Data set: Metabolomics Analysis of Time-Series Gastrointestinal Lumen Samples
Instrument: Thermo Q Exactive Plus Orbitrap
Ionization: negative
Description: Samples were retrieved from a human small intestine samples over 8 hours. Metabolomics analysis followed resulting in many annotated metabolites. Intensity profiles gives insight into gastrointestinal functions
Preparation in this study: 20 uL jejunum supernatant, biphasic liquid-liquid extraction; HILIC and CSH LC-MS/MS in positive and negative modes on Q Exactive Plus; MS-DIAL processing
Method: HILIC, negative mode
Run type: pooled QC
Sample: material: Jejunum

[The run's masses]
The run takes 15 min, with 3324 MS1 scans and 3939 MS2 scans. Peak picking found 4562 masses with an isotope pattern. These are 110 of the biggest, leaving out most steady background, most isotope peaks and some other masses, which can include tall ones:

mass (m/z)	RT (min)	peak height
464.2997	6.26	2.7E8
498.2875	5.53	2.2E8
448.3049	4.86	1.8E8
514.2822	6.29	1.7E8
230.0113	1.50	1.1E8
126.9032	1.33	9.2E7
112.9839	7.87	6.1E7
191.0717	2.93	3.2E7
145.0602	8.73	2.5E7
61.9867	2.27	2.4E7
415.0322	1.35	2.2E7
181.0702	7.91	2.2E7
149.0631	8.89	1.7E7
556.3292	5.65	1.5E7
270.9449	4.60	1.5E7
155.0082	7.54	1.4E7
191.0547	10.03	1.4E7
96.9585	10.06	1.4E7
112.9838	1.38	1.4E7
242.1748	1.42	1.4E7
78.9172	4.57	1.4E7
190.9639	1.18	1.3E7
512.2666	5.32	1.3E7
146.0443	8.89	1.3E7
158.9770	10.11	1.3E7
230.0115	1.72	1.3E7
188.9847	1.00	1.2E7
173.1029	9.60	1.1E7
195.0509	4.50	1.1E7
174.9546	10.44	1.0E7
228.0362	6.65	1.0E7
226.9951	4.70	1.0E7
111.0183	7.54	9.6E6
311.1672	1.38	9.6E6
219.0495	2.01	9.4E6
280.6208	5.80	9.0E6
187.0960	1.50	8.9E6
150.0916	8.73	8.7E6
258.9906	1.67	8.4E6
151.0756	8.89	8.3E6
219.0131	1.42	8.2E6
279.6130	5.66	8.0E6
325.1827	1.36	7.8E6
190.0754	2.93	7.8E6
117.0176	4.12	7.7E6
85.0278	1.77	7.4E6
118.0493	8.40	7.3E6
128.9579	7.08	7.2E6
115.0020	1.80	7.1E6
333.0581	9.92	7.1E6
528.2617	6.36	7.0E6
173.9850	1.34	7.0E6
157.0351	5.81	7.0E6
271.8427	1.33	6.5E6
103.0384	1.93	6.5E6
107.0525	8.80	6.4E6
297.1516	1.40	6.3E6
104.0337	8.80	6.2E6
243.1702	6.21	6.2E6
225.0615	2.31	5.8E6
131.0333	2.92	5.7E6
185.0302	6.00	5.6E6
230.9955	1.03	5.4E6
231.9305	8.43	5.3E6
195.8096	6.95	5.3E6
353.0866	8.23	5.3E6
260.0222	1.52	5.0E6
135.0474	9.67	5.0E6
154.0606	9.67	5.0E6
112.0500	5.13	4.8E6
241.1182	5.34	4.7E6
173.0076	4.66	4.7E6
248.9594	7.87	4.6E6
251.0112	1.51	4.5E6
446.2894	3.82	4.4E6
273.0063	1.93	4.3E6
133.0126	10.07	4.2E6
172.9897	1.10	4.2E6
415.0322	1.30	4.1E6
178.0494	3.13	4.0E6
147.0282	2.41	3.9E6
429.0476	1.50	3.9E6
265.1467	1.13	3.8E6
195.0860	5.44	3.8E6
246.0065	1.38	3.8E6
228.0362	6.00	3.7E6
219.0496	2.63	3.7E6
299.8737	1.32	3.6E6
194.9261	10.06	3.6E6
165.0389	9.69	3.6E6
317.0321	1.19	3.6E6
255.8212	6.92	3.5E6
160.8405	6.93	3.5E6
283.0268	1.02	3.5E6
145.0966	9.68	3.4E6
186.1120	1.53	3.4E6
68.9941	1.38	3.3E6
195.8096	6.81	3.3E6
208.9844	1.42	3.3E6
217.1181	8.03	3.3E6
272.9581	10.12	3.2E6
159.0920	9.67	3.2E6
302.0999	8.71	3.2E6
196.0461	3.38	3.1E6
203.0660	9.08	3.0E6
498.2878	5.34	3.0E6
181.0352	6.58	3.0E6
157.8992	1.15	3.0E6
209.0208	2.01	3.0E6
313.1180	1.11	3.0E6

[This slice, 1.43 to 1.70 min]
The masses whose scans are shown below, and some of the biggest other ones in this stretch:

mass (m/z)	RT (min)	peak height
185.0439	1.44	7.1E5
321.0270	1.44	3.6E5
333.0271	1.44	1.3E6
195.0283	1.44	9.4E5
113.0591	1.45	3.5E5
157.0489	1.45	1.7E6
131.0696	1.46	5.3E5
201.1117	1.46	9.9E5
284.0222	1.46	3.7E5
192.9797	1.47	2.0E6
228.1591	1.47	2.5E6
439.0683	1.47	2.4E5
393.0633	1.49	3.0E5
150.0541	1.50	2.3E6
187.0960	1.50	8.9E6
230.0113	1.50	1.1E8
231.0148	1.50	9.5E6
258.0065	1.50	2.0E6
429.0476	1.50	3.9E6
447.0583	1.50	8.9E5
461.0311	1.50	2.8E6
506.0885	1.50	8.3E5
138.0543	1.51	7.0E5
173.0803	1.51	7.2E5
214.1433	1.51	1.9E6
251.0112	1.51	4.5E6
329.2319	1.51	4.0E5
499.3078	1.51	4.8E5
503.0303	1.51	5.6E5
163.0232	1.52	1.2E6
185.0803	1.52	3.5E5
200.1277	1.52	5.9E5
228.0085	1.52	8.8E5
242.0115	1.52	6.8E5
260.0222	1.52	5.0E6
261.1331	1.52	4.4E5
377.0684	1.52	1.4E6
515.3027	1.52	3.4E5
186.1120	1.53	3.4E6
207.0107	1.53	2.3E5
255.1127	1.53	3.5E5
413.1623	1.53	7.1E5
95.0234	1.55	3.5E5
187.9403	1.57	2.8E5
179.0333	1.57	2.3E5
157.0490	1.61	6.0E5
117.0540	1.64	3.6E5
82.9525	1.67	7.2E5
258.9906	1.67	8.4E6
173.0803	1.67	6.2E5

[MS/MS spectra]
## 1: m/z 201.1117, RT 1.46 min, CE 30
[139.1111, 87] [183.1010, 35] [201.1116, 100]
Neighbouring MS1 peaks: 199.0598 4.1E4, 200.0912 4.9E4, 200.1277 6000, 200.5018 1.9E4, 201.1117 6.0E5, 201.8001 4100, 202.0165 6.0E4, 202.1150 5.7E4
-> Mass differences fit H2O to 183.1010. Assigned product ions: 183.1010 C10H15O3-, 139.1111 C9H15O-. Likely Sebacic acid, O=C(O)CCCCCCCCC(=O)O (C10H18O4, [M-H]-). Class: Fatty Acyls.
Candidates for C10H18O4 [M-H]-, with the chance of each:
- Sebacic acid, O=C(O)CCCCCCCCC(=O)O 82%
- something else 18%

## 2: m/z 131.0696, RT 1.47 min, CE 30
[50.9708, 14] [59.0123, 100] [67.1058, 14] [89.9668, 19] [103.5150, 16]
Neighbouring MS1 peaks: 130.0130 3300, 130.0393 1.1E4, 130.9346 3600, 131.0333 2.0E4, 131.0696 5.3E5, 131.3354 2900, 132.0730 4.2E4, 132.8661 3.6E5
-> Ion formula probably C6H11O3-.
Candidates for C6H12O3 [M-H]-, with the chance of each:
- 3-Hydroxyhexanoic acid, CCCC(O)CC(=O)O 31%
- something else 69%

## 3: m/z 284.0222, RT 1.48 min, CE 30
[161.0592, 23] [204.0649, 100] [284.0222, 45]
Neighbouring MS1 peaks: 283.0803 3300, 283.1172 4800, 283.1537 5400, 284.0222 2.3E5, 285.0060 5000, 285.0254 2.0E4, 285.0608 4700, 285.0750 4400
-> C11H10NO6S-; most likely C11H11NO6S as [M-H]-. No structure assigned.

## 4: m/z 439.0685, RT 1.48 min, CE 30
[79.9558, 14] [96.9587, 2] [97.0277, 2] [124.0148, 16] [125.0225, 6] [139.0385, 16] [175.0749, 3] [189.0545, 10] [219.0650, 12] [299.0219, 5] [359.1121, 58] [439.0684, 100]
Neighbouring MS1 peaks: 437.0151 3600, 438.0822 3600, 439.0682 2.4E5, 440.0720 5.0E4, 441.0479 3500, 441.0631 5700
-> The ion is C19H19O10S-. Another ion of the same compound would help confirm this.

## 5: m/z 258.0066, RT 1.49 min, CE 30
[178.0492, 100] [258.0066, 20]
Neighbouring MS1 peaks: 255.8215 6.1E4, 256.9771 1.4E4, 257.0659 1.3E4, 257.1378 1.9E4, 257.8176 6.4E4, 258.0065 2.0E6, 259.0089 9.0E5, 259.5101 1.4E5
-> Mass differences fit SO3 to 178.0492.

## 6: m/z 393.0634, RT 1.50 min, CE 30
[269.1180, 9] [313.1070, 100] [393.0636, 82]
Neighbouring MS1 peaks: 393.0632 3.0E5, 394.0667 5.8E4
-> C18H17O8S-; most likely C18H18O8S as [M-H]-. No structure assigned.

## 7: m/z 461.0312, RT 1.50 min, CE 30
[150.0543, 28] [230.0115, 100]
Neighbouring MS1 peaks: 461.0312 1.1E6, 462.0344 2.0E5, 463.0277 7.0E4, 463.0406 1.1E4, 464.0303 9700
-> The ion is C16H17N2O10S2-.

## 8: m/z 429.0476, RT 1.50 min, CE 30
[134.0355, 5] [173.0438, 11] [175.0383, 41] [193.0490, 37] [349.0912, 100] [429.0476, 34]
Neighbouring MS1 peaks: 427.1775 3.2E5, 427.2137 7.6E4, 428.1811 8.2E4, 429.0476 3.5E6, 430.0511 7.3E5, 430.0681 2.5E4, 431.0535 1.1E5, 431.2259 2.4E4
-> Peaks explained: 349.0912 C17H17O8-, 193.0490 C10H9O4-, 175.0383 C10H7O3-, 173.0438 C7H9O5-. C17H17O11S-; most likely C17H18O11S as [M-H]-. No structure assigned.
Candidates for C17H18O11S [M-H]-, with the chance of each:
- COc1cc(C=CC(=O)OC2CC3(O)CC(OC3=O)C2O)ccc1OS(=O)(=O)O (in silico) 13%
- COc1cc(C=CC(=O)OC2C(O)CC3(O)CC2OC3=O)ccc1OS(=O)(=O)O (in silico) 4%
- COc1cc(C=CC(=O)OC2CC(C(=O)O)=CC(O)C2OS(=O)(=O)O)ccc1O (in silico) 3%
- something else 80%

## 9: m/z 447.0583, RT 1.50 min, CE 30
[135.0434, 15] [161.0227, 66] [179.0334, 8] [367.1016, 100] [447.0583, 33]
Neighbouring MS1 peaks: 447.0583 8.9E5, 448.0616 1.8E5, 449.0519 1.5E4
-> C17H19O12S-; most likely C17H20O12S as [M-H]-. No structure assigned.

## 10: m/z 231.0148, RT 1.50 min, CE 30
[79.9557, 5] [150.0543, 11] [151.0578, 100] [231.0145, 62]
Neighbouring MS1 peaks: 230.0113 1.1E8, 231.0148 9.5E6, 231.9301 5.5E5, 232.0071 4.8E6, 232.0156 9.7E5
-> Mass differences fit SO3 to 151.0578. The ion is C8H8NO5S-. The selected precursor is its M+1 isotope peak.

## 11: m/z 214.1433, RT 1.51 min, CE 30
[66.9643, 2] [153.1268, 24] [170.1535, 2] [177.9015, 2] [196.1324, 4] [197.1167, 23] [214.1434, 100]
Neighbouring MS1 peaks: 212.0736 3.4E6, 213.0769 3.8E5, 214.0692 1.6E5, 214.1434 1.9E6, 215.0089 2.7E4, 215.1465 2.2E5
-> Fragments: 197.1167 C11H17O3-, 196.1324 C11H18NO2-, 170.1535 C10H20NO-, 153.1268 C10H17O-. C11H20NO3-; most likely C11H21NO3 as [M-H]-. No structure assigned.
Candidates for C11H21NO3 [M-H]-, with the chance of each:
- 11-amino-11-oxoundecanoic acid, NC(=O)CCCCCCCCCC(=O)O (in silico) 15%
- something else 85%

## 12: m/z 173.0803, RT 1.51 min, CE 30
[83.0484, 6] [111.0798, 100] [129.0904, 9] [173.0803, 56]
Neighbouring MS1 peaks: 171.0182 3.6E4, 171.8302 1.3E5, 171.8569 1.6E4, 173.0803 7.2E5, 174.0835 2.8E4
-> Likely Suberic acid, O=C(O)CCCCCCC(=O)O (C8H14O4, [M-H]-).
Candidates for C8H14O4 [M-H]-, with the chance of each:
- Suberic acid, O=C(O)CCCCCCC(=O)O 82%
- something else 18%

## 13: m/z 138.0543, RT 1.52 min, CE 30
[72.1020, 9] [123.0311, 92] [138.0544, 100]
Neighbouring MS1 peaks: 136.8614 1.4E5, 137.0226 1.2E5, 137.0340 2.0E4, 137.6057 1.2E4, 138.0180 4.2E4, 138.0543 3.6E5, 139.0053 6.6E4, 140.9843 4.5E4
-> C7H8NO2-; most likely C7H9NO2 as [M-H]-. No structure assigned. This scan alone may not settle the call.
Candidates for C7H9NO2 [M-H]-, with the chance of each:
- CCC1=C(C)C(=O)NC1=O 12%
- 3,5-dimethyl-3H-pyridine-2,6-dione, CC1=CC(C)C(=O)NC1=O 5%
- 3,3-dimethylpyridine-2,6-dione, CC1(C)C=CC(=O)NC1=O 3%
- 3,3-dimethyl-4-methylidenepyrrolidine-2,5-dione, C=C1C(=O)NC(=O)C1(C)C 3%
- something else 77%

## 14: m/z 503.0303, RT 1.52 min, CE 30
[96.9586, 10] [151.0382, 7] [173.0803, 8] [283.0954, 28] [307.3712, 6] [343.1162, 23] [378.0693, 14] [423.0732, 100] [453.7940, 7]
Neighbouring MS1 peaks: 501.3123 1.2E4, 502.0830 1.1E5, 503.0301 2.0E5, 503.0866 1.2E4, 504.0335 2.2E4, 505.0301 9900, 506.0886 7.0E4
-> The ion is C19H19O12S2-.

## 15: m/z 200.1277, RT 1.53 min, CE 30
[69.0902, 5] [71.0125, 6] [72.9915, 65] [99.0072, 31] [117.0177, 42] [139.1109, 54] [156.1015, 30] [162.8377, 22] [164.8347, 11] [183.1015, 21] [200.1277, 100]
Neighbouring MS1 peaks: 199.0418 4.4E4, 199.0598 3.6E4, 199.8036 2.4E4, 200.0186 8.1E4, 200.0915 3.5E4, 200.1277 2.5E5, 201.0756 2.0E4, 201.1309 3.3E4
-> Mass differences fit NH3 to 183.1015. Small ions: 72.9915 C2HO3-, 71.0125 C3H3O2-.

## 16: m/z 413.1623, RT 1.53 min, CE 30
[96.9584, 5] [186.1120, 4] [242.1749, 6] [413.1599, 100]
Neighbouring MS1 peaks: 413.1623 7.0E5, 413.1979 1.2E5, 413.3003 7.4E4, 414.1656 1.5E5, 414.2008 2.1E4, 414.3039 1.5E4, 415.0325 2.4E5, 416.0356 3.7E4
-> Ion formula probably C20H29O7S-. Another ion of the same compound would help confirm this.

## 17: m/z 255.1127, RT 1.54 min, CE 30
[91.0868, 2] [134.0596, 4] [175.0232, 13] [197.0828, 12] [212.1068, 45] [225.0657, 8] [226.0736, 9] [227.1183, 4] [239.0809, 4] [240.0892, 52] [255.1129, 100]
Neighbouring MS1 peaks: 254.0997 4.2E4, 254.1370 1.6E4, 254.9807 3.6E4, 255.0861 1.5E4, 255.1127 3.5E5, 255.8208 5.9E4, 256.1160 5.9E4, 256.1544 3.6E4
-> Assigned ions: 239.0809 C14H11N2O2-, 227.1183 C14H15N2O-, 225.0657 C13H9N2O2-, 212.1068 C14H14NO-, 134.0596 C8H8NO-. C15H15N2O2-; most likely C15H16N2O2 as [M-H]-. No structure assigned.

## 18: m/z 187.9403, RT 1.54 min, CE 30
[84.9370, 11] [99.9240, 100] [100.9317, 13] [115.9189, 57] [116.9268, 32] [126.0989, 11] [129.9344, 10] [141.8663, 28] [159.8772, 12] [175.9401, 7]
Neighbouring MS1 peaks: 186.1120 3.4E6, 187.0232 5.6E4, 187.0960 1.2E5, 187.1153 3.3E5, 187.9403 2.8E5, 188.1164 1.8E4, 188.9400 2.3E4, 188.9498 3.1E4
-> Reads as inorganic or metal-containing ion.

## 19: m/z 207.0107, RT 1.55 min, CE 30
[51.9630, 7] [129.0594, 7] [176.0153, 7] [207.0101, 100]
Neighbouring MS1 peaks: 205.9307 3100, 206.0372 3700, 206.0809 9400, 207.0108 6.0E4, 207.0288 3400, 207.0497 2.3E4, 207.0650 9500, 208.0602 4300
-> The ion is C10H7O3S-. This scan alone may not settle the call.

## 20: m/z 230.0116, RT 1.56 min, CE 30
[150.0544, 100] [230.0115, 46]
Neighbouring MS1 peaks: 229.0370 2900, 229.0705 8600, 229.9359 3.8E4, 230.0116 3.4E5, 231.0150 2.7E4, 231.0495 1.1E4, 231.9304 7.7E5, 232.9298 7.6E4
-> Mass differences fit SO3 to 150.0544. Tentatively Paracetamol sulfate, CC(=O)Nc1ccc(OS(=O)(=O)O)cc1 or a related isomer (C8H9NO5S, [M-H]-).
Candidates for C8H9NO5S [M-H]-, with the chance of each:
- Paracetamol sulfate, CC(=O)Nc1ccc(OS(=O)(=O)O)cc1 34%
- something else 66%

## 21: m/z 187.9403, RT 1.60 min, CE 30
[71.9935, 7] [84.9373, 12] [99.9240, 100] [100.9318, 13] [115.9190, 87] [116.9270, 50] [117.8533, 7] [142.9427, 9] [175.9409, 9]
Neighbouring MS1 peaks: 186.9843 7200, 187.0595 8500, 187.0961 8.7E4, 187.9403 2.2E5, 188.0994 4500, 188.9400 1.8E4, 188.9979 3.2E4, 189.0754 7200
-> Reads as inorganic or metal-containing ion.

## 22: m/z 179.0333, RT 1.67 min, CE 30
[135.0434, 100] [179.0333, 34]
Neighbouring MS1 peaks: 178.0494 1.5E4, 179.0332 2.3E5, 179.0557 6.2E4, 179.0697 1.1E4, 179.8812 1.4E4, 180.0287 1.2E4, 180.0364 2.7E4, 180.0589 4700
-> Mass differences fit CO2 to 135.0434. C9H7O4-; most likely C9H8O4 as [M-H]-. No structure assigned. This scan alone may not settle the call.

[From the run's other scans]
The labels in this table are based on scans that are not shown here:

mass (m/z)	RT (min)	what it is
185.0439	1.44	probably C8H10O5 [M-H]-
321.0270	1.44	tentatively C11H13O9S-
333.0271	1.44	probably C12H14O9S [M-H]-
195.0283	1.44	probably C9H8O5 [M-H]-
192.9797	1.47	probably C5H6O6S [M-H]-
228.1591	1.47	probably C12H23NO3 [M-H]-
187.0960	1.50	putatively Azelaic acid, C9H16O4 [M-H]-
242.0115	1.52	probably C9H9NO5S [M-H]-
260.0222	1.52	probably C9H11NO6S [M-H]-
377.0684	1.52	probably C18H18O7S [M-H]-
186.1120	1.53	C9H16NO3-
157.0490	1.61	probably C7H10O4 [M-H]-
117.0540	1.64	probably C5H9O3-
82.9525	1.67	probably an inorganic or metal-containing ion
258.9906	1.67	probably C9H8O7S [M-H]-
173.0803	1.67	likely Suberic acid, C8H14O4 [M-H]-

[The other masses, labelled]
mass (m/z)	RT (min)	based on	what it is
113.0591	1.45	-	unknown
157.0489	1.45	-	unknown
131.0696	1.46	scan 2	tentatively C6H11O3-
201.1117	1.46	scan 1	likely Sebacic acid, C10H18O4 [M-H]-
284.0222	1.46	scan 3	probably C11H11NO6S [M-H]-
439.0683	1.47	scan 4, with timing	probably [M+HCOO]- of the molecule that gives 393.0633 (C18H18O8S)
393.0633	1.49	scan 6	probably C18H18O8S [M-H]-
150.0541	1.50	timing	probably an in-source fragment of the molecule that gives 230.0113 (tentatively Paracetamol sulfate or an isomer)
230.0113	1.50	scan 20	tentatively Paracetamol sulfate or an isomer, C8H9NO5S [M-H]-
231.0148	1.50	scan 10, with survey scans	probably an isotope peak of 230.0113
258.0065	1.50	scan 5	unknown
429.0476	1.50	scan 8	probably C17H18O11S [M-H]-
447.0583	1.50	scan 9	probably C17H20O12S [M-H]-
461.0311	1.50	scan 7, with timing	probably [2M-H]- of the molecule that gives 230.0113 (tentatively Paracetamol sulfate or an isomer)
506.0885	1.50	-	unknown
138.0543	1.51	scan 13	probably C7H9NO2 [M-H]-
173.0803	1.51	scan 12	likely Suberic acid, C8H14O4 [M-H]-
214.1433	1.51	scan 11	probably C11H21NO3 [M-H]-
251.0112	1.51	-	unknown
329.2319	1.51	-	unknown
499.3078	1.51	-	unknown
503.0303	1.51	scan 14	C19H19O12S2-
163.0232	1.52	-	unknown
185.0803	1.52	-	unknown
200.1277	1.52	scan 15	unknown
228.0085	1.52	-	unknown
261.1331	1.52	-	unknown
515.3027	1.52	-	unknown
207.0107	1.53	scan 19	probably C10H7O3S-
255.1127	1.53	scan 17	probably C15H16N2O2 [M-H]-
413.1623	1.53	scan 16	tentatively C20H29O7S-
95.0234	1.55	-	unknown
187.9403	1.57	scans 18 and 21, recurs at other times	probably an inorganic or metal-containing ion (perhaps background, or a peak's tail)
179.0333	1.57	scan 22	probably C9H8O4 [M-H]-

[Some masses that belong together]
- At 1.49 min, 2 masses probably come from one molecule, C18H18O8S: 393.0633 [M-H]- and 439.0683 [M+HCOO]-.
- At 1.50 min, 3 masses probably come from one molecule, tentatively Paracetamol sulfate or an isomer (C8H9NO5S): 230.0113 [M-H]-, 461.0311 [2M-H]- and 150.0541 fragment.